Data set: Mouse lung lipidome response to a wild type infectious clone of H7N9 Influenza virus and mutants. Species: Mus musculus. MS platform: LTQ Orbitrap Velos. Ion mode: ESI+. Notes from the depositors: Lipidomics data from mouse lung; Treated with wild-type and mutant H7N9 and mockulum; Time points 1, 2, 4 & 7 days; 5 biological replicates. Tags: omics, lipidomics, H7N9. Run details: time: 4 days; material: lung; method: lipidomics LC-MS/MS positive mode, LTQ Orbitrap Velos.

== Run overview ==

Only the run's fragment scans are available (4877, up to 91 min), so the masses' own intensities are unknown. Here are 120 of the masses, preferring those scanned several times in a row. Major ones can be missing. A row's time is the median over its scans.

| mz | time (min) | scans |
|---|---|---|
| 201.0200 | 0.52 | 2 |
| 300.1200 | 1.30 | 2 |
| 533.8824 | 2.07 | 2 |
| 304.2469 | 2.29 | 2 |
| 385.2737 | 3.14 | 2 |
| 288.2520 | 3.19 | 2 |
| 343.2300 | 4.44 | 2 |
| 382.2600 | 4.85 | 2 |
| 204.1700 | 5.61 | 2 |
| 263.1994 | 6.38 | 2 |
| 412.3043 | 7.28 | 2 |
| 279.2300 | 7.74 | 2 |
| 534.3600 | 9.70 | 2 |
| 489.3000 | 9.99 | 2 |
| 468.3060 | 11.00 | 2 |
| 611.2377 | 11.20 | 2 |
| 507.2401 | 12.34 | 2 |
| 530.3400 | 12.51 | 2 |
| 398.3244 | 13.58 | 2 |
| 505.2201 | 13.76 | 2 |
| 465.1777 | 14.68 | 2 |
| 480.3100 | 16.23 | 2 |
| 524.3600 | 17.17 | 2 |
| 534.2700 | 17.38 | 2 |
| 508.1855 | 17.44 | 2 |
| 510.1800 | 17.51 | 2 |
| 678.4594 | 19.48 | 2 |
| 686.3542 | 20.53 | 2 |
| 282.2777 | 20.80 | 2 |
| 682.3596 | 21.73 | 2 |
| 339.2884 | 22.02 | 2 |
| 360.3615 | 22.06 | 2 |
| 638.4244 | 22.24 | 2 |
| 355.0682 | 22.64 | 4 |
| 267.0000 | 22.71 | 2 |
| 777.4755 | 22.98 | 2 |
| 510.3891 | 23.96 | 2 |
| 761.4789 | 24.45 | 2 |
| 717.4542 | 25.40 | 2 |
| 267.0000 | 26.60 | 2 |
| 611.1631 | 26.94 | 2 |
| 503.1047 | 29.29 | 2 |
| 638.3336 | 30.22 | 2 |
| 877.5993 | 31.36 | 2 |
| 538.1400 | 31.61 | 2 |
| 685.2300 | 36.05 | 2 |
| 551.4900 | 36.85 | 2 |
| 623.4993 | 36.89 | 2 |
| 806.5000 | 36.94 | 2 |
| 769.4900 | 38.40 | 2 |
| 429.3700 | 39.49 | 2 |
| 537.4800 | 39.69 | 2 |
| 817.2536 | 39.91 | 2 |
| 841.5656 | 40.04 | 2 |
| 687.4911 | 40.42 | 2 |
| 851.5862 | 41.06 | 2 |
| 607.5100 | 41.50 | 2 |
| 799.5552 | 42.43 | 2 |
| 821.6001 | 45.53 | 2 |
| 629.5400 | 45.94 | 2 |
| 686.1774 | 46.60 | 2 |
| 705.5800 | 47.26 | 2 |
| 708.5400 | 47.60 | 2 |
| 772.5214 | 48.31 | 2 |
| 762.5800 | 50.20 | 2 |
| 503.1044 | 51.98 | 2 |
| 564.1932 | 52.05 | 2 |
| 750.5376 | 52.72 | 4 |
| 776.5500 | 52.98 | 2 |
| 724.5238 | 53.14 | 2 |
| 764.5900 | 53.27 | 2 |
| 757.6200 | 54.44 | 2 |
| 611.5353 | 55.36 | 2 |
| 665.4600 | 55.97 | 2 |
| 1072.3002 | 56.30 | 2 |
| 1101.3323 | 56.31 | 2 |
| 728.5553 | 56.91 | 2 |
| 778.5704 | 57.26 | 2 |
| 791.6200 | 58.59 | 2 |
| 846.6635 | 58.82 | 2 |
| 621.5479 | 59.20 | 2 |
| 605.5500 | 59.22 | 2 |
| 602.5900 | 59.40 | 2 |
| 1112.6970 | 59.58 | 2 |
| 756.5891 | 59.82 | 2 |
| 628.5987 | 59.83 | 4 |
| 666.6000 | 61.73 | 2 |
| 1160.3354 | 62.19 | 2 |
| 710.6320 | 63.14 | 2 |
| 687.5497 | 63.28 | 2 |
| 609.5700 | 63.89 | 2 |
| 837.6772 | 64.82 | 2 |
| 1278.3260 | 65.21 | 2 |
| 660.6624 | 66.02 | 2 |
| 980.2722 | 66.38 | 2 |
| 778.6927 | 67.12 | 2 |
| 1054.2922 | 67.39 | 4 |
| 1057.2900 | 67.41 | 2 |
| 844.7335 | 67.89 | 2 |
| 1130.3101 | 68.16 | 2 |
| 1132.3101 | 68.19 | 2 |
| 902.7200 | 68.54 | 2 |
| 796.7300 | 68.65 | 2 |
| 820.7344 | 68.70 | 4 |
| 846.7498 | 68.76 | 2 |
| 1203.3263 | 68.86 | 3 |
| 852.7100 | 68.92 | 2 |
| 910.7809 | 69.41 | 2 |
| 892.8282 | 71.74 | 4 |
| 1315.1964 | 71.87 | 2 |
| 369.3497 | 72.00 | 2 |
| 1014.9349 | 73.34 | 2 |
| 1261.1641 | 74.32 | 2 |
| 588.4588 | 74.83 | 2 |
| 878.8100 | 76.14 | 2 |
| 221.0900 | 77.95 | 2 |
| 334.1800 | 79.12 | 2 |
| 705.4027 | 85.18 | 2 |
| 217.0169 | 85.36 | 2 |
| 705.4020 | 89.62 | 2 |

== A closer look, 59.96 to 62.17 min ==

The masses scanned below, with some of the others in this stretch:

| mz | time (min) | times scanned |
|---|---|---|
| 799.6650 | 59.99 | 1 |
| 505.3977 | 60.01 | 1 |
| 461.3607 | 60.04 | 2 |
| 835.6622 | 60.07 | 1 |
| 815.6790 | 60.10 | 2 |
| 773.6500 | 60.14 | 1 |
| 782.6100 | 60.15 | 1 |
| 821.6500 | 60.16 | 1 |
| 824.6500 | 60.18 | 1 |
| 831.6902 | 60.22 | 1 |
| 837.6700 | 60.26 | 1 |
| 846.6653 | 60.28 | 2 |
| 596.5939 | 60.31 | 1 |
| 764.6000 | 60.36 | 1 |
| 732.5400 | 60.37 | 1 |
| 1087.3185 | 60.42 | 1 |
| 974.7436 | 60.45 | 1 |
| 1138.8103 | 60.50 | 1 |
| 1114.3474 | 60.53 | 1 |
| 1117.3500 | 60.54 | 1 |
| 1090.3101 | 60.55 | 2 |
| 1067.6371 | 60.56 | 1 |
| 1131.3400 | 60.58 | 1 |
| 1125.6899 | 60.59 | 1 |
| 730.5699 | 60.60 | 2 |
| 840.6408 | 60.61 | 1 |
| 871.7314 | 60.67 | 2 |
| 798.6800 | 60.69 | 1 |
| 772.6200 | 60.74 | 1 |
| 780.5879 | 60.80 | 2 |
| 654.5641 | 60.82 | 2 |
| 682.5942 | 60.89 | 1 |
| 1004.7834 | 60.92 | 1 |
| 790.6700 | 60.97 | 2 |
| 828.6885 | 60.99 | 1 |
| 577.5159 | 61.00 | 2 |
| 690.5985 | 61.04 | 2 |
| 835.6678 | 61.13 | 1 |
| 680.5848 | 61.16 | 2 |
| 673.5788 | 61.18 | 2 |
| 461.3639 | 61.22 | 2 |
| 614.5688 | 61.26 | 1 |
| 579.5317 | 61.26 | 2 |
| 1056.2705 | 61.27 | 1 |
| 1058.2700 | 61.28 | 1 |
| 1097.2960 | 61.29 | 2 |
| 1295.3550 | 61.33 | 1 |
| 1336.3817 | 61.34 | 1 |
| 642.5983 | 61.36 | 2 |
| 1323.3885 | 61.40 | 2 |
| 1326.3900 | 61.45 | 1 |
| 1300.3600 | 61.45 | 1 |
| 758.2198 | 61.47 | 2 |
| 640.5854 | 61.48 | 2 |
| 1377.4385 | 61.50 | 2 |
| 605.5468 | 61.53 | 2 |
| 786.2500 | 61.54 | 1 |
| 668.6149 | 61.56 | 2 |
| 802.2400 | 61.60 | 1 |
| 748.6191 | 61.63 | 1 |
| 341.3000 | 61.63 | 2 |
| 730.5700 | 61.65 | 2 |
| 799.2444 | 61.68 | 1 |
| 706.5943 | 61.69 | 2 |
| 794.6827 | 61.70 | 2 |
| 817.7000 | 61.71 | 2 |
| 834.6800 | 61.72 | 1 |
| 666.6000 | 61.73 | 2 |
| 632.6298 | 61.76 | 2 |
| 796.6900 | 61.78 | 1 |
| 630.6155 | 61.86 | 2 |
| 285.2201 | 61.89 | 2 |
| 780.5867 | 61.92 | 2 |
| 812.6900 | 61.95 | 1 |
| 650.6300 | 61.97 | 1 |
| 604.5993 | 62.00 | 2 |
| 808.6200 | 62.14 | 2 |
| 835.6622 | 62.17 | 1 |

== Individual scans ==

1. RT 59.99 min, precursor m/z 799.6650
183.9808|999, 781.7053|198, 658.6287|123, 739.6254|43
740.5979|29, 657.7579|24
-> Best ion formula, uncertain: C46H92N2O6P+. A better scan would help confirm this.

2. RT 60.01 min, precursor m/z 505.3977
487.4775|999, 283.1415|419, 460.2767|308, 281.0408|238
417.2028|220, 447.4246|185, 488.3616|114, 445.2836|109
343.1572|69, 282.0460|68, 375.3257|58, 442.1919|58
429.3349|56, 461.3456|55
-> Likely siloxane background ion. A better scan would help confirm this. (p = 0.93)

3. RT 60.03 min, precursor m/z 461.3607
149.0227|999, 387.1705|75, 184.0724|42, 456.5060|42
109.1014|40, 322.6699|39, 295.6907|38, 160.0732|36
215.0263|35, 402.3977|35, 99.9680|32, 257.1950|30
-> Best ion formula, uncertain: C29H49O4+. (p = 0.56).
Annotated peaks:
  109.1014 C8H13+
  149.0227 C8H5O3+
Chance of each structure for C29H48O4 [M+H]+:
  1-O-decyl 2-O-undecyl benzene-1,2-dicarboxylate, CCCCCCCCCCCOC(=O)c1ccccc1C(=O)OCCCCCCCCCC: 0.13
  1-O-decyl 2-O-(9-methyldecyl) benzene-1,2-dicarboxylate, CCCCCCCCCCOC(=O)c1ccccc1C(=O)OCCCCCCCCC(C)C: 0.05
  1-O-hexadecyl 2-O-(3-methylbutyl) benzene-1,2-dicarboxylate, CCCCCCCCCCCCCCCCOC(=O)c1ccccc1C(=O)OCCC(C)C: 0.04
  2-O-(8-methylnonyl) 1-O-undecyl benzene-1,2-dicarboxylate, CCCCCCCCCCCOC(=O)c1ccccc1C(=O)OCCCCCCCC(C)C: 0.03
  not listed: 0.75

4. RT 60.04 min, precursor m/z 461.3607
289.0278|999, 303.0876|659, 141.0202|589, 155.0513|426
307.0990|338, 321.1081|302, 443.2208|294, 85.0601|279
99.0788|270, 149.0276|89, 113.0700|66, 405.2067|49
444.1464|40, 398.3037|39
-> The ion is C29H49O4+. A better scan would help confirm this. Some main peaks are unassigned, so the spectrum may be mixed.

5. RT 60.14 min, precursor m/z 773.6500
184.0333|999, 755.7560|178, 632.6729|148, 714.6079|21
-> Best ion formula, uncertain: C44H90N2O6P+. A better scan would help confirm this. Some main peaks are unassigned, so the spectrum may be mixed.

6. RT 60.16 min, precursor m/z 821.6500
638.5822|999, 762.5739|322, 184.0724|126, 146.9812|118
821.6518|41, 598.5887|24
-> Likely formula C46H91N2O6P ([M+Na]+, ion C46H91N2NaO6P+). (p = 0.99). Likely class: Sphingolipids.
Annotated peaks:
  146.9812 C2H5NaO4P+
  762.5739 C43H82NNaO6P+ (C3H9N lost)
  821.6518 C46H91N2NaO6P+ precursor

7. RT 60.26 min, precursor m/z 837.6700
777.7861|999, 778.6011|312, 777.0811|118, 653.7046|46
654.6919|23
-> Best ion formula, uncertain: C47H93N2NaO6P+. The selected precursor is its M+2 isotope peak.

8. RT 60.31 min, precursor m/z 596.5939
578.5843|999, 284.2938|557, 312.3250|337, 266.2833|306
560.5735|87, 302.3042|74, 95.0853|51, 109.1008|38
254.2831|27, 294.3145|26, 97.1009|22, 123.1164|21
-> Lipid Cer 38:0;O2 (C38H77NO3, [M+H]+), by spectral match.
Annotated peaks:
  95.0853 C7H11+
  97.1009 C7H13+
  109.1008 C8H13+
  123.1164 C9H15+
  254.2831 C17H36N+
  266.2833 C18H36N+
  284.2938 C18H38NO+
  294.3145 C20H40N+
  302.3042 C18H40NO2+
  312.3250 C20H42NO+
  560.5735 C38H74NO+ (2 H2O lost)
  578.5843 C38H76NO2+ (H2O lost)

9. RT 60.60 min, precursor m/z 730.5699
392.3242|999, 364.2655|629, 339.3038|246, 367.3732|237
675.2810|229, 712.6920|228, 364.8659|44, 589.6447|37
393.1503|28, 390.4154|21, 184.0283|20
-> The ion is C41H81NO7P+. A better scan would help confirm this. Some main peaks are unassigned, so the spectrum may be mixed.

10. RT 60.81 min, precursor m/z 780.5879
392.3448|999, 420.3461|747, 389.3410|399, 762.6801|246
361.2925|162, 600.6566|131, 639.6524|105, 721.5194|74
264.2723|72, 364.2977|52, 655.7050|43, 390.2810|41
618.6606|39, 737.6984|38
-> Best ion formula, uncertain: C45H83NO7P+. A better scan would help confirm this.

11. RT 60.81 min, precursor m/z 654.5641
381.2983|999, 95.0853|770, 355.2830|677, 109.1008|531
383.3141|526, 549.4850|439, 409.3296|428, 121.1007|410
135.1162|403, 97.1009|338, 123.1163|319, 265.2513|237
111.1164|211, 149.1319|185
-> Likely formula C39H72O6 ([M+NH4]+, ion C39H76NO6+). (p = 0.92). Likely class: Glycerolipids.
Annotated peaks:
  95.0853 C7H11+
  97.1009 C7H13+
  109.1008 C8H13+
  111.1164 C8H15+
  121.1007 C9H13+
  123.1163 C9H15+
  135.1162 C10H15+
  149.1319 C11H17+
  265.2513 C18H33O+
  355.2830 C21H39O4+
  381.2983 C23H41O4+
  383.3141 C23H43O4+
  409.3296 C25H45O4+
  549.4850 C35H65O4+ (C4H11NO2 lost)

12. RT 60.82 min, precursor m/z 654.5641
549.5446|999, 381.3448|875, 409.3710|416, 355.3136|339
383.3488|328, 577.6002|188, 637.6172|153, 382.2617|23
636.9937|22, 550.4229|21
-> The ion is C39H76NO6+. A better scan would help confirm this.

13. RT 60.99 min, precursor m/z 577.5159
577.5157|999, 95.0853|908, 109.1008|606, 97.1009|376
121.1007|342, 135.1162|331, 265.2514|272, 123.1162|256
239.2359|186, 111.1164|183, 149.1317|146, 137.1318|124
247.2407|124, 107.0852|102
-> The ion is C37H69O4+. (p = 1.00).
Annotated peaks:
  95.0853 C7H11+
  97.1009 C7H13+
  107.0852 C8H11+
  109.1008 C8H13+
  111.1164 C8H15+
  121.1007 C9H13+
  123.1162 C9H15+
  135.1162 C10H15+
  137.1318 C10H17+
  149.1317 C11H17+
  239.2359 C16H31O+
  247.2407 C18H31+
  265.2514 C18H33O+
  577.5157 C37H69O4+ precursor

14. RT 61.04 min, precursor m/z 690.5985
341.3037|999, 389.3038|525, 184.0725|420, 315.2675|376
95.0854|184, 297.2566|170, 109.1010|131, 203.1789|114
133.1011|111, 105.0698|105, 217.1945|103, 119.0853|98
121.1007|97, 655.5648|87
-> DG 18:0_22:4, C43H76O5, [M+NH4]+; diacylglycerol by its class-specific fragments.
Annotated peaks:
  95.0854 C7H11+
  105.0698 C8H9+
  109.1010 C8H13+
  119.0853 C9H11+
  121.1007 C9H13+
  133.1011 C10H13+
  203.1789 C15H23+
  217.1945 C16H25+
  297.2566 C22H33+
  315.2675 C22H35O+
  341.3037 C21H41O3+
  389.3038 C25H41O3+
  655.5648 C43H75O4+ (H2O + NH3 lost)

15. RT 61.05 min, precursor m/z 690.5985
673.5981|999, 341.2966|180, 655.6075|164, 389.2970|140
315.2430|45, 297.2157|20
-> The ion is C43H80NO5+. (p = 0.98). Likely class: Glycerolipids. A better scan would help confirm this.
Annotated peaks:
  673.5981 C43H79NO4+•

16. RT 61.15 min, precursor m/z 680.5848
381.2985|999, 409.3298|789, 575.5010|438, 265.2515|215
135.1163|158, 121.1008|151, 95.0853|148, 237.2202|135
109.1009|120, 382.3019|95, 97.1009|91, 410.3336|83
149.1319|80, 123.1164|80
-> Fragments with one fitting formula: 149.1319 C11H17+, 135.1163 C10H15+, 123.1164 C9H15+, 121.1008 C9H13+, 109.1009 C8H13+, 97.1009 C7H13+, 95.0853 C7H11+.

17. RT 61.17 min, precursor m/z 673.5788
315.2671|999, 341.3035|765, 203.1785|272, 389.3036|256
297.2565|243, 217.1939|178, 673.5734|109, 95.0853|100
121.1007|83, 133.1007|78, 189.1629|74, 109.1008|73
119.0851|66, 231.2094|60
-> Fragments with one fitting formula: 133.1007 C10H13+, 121.1007 C9H13+, 119.0851 C9H11+, 109.1008 C8H13+, 95.0853 C7H11+.

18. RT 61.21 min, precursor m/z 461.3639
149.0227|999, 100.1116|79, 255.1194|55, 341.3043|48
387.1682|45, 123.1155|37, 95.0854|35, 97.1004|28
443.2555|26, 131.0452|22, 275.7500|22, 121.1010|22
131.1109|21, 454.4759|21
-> Formula candidates: C26H53O4S+ 0.19. Fragments with one fitting formula: 100.1116 C6H14N+.

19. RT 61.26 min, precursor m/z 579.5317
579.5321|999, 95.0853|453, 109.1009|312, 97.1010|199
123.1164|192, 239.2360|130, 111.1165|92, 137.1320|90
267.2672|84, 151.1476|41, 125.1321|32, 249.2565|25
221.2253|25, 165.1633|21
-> The ion is C37H71O4+. (p = 1.00). Likely class: Glycerolipids.
Annotated peaks:
  95.0853 C7H11+
  97.1010 C7H13+
  109.1009 C8H13+
  111.1165 C8H15+
  123.1164 C9H15+
  125.1321 C9H17+
  137.1320 C10H17+
  151.1476 C11H19+
  165.1633 C12H21+
  221.2253 C16H29+
  239.2360 C16H31O+
  249.2565 C18H33+
  267.2672 C18H35O+
  579.5321 C37H71O4+ precursor

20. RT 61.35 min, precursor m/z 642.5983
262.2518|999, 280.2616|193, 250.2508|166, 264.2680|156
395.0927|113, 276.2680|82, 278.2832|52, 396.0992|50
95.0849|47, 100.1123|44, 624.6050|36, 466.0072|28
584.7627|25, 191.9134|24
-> Best ion formula, uncertain: C39H80NO5+. A better scan would help confirm this. (p = 0.83).
Annotated peaks:
  95.0849 C7H11+
  262.2518 C18H32N+
  264.2680 C18H34N+
  276.2680 C19H34N+
  278.2832 C19H36N+
  280.2616 C18H34NO+

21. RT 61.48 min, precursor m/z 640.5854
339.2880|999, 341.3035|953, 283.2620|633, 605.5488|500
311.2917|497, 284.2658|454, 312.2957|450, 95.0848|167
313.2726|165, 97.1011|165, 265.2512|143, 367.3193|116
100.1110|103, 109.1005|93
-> The ion is C39H78NO5+. (p = 1.00). Likely class: Glycerolipids.
Annotated peaks:
  95.0848 C7H11+
  97.1011 C7H13+
  109.1005 C8H13+
  265.2512 C18H33O+
  283.2620 C18H35O2+
  313.2726 C19H37O3+
  339.2880 C21H39O3+
  341.3035 C21H41O3+
  367.3193 C23H43O3+
  605.5488 C39H73O4+ (H2O + NH3 lost)

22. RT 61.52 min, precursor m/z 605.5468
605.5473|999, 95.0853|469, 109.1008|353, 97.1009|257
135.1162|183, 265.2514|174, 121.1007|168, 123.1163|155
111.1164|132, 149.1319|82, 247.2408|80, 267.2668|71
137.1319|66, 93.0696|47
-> The ion is C39H73O4+. (p = 0.96). Likely class: Glycerolipids.
Annotated peaks:
  93.0696 C7H9+
  95.0853 C7H11+
  97.1009 C7H13+
  109.1008 C8H13+
  111.1164 C8H15+
  121.1007 C9H13+
  123.1163 C9H15+
  135.1162 C10H15+
  137.1319 C10H17+
  149.1319 C11H17+
  247.2408 C18H31+
  265.2514 C18H33O+
  267.2668 C18H35O+
  605.5473 C39H73O4+ precursor

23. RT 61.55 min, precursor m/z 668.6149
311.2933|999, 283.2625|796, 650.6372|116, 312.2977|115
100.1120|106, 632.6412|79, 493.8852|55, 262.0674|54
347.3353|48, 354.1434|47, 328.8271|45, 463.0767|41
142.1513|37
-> Best ion formula, uncertain: C41H82NO5+.
Annotated peaks:
  283.2625 C18H35O2+
  311.2933 C20H39O2+

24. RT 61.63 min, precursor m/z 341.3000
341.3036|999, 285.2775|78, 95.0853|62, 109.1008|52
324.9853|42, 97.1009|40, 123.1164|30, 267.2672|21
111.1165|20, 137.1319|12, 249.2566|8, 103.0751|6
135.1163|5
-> Fragments with one fitting formula: 137.1319 C10H17+, 135.1163 C10H15+, 123.1164 C9H15+, 111.1165 C8H15+, 109.1008 C8H13+, 103.0751 C5H11O2+, 97.1009 C7H13+, 95.0853 C7H11+.

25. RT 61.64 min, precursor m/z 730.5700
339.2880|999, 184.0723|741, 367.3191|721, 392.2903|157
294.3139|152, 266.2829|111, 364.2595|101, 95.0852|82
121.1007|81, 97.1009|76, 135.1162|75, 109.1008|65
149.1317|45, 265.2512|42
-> The ion is C41H81NO7P+. (p = 0.99).
Annotated peaks:
  95.0852 C7H11+
  97.1009 C7H13+
  109.1008 C8H13+
  121.1007 C9H13+
  135.1162 C10H15+
  149.1317 C11H17+
  184.0723 C5H15NO4P+
  265.2512 C18H33O+
  266.2829 C18H36N+
  294.3139 C20H40N+
  339.2880 C21H39O3+
  364.2595 C18H39NO4P+
  367.3191 C23H43O3+
  392.2903 C20H43NO4P+

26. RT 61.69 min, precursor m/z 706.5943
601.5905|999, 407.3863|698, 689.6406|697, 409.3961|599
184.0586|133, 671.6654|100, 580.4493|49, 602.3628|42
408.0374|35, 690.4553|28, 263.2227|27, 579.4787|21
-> Best ion formula, uncertain: C43H80NO6+.
Annotated peaks:
  407.3863 C27H51O2+
  601.5905 C41H77O2+ (C2H3NO4 lost)

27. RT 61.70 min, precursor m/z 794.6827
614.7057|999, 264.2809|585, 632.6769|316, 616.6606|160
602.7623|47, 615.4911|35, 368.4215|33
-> The ion is C48H92NO7+. A better scan would help confirm this.

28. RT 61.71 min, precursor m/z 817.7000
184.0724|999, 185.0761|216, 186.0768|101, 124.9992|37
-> Best ion formula, uncertain: C47H96N2O6P+. The selected precursor is its M+2 isotope peak. (p = 0.54)

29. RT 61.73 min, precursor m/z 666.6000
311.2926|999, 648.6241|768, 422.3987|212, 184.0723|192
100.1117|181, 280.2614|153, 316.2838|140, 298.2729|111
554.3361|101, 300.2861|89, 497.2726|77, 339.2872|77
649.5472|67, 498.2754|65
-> The ion is C41H80NO5+. (p = 0.97). Likely class: Glycerolipids.
Annotated peaks:
  280.2614 C18H34NO+
  298.2729 C18H36NO2+
  311.2926 C20H39O2+
  316.2838 C18H38NO3+
  339.2872 C21H39O3+
  422.3987 C27H52NO2+

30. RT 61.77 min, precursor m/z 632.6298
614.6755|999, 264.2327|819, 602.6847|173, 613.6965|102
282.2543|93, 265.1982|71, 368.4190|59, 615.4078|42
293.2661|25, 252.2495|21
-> The ion is C42H82NO2+. A better scan would help confirm this. Some main peaks are unassigned, so the spectrum may be mixed.

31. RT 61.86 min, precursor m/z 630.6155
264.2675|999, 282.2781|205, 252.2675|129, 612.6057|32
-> Likely formula C42H81NO3 ([M+H-H2O]+, ion C42H80NO2+). (p = 1.00). Likely class: Sphingolipids.
Annotated peaks:
  252.2675 C17H34N+
  264.2675 C18H34N+
  282.2781 C18H36NO+

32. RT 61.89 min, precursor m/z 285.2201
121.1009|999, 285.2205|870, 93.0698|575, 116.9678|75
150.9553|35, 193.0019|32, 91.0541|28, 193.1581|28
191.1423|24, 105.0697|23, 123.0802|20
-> The ion is C20H29O+. (p = 0.99). Likely class: Prenol lipids.
Annotated peaks:
  93.0698 C7H9+ (C13H20O lost)
  121.1009 C9H13+ (C11H16O lost)
  285.2205 C20H29O+ precursor

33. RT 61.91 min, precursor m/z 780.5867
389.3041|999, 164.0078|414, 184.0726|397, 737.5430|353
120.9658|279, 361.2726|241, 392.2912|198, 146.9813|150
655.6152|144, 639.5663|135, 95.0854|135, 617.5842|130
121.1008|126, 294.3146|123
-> The ion is C45H83NO7P+. (p = 0.94). Likely class: Glycerophospholipids.
Annotated peaks:
  95.0854 C7H11+
  121.1008 C9H13+
  184.0726 C5H15NO4P+
  294.3146 C20H40N+
  361.2726 C23H37O3+
  389.3041 C25H41O3+
  392.2912 C20H43NO4P+
  617.5842 C41H77O3+ (C4H6NO4P lost)
  639.5663 C43H75O3+ (C2H8NO4P lost)
  737.5430 C43H78O7P+ (C2H5N lost)

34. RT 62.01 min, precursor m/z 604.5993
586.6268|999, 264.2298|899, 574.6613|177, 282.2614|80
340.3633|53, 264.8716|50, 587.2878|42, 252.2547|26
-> The ion is C40H78NO2+. A better scan would help confirm this. Some main peaks are unassigned, so the spectrum may be mixed.

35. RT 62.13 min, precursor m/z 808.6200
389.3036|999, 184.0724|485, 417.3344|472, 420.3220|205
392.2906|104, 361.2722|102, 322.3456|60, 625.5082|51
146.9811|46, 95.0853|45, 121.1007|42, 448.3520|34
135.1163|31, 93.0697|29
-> Best ion formula, uncertain: C47H87NO7P+. A better scan would help confirm this. (p = 0.72).
Annotated peaks:
  95.0853 C7H11+
  121.1007 C9H13+
  184.0724 C5H15NO4P+
  322.3456 C22H44N+
  361.2722 C23H37O3+
  389.3036 C25H41O3+
  392.2906 C20H43NO4P+
  417.3344 C27H45O3+
  420.3220 C22H47NO4P+

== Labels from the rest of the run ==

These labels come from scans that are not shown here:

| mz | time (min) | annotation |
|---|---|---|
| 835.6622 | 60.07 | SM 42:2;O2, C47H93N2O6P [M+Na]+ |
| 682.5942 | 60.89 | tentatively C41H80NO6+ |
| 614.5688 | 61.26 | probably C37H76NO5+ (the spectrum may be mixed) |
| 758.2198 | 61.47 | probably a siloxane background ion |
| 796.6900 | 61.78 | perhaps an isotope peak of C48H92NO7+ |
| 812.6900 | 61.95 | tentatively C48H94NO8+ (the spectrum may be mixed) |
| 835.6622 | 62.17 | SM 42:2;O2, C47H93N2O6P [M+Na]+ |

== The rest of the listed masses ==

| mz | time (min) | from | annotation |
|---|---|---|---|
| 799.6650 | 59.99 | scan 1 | tentatively C46H92N2O6P+ |
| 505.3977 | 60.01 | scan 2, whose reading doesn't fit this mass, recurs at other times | unassigned (perhaps background, or a peak's tail) |
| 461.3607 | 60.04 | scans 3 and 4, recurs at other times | tentatively C29H49O4+ (perhaps background, or a peak's tail) |
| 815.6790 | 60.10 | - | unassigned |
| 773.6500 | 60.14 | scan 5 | tentatively C44H90N2O6P+ (the spectrum may be mixed) |
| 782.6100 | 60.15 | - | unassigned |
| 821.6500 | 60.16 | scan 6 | probably C46H91N2O6P [M+Na]+ |
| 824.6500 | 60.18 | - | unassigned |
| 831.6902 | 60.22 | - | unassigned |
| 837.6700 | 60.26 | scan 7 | perhaps an isotope peak of C47H93N2NaO6P+ |
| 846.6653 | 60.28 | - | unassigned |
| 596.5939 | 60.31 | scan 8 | putatively Cer 38:0;O2, C38H77NO3 [M+H]+ |
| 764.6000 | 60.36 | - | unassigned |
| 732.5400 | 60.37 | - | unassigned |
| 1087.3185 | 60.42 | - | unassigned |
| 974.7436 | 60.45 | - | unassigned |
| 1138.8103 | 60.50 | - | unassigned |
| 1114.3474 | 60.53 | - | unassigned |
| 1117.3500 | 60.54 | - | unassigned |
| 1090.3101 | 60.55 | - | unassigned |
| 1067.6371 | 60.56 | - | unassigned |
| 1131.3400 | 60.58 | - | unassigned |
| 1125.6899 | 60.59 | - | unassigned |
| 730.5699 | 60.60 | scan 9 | probably C41H81NO7P+ (the spectrum may be mixed) |
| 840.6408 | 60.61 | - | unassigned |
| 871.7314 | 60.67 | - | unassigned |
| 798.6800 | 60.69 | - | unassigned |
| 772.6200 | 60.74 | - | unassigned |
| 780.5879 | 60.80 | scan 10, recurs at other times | tentatively C45H83NO7P+ (perhaps background, or a peak's tail) |
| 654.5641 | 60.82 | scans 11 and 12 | probably C39H72O6 [M+NH4]+ |
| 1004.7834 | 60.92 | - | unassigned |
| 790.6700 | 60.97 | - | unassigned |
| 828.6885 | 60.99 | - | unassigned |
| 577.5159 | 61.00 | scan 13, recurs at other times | C37H69O4+ (perhaps background, or a peak's tail) |
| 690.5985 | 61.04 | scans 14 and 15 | DG 18:0_22:4, C43H76O5 [M+NH4]+ |
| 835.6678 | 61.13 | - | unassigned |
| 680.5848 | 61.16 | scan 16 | unassigned |
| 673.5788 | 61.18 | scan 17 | unassigned |
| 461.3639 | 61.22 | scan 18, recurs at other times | unassigned (perhaps background, or a peak's tail) |
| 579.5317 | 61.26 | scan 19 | C37H71O4+ |
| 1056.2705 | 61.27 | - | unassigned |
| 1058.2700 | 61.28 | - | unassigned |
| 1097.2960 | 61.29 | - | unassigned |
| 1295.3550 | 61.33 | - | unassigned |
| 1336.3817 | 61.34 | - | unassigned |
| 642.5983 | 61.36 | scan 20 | tentatively C39H80NO5+ |
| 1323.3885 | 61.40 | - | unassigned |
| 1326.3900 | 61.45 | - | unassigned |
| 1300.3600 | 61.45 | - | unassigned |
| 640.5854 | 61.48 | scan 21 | C39H78NO5+ |
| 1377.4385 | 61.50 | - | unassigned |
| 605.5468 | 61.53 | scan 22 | C39H73O4+ |
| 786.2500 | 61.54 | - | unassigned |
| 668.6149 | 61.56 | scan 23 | tentatively C41H82NO5+ |
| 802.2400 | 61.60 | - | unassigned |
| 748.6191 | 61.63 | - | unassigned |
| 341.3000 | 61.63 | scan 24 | unassigned |
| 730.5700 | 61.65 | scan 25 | C41H81NO7P+ |
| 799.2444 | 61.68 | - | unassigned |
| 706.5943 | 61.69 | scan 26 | tentatively C43H80NO6+ |
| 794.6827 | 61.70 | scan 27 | probably C48H92NO7+ |
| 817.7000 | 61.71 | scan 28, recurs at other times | perhaps an isotope peak of C47H96N2O6P+ (perhaps background, or a peak's tail) |
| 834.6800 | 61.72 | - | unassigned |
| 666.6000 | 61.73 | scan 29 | C41H80NO5+ |
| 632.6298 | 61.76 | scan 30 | probably C42H82NO2+ (the spectrum may be mixed) |
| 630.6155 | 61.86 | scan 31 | probably C42H81NO3 [M+H-H2O]+ |
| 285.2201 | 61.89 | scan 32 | C20H29O+ |
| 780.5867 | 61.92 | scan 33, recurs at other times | C45H83NO7P+ (perhaps background, or a peak's tail) |
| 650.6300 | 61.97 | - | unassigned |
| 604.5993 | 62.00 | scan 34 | probably C40H78NO2+ (the spectrum may be mixed) |
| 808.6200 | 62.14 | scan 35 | tentatively C47H87NO7P+ |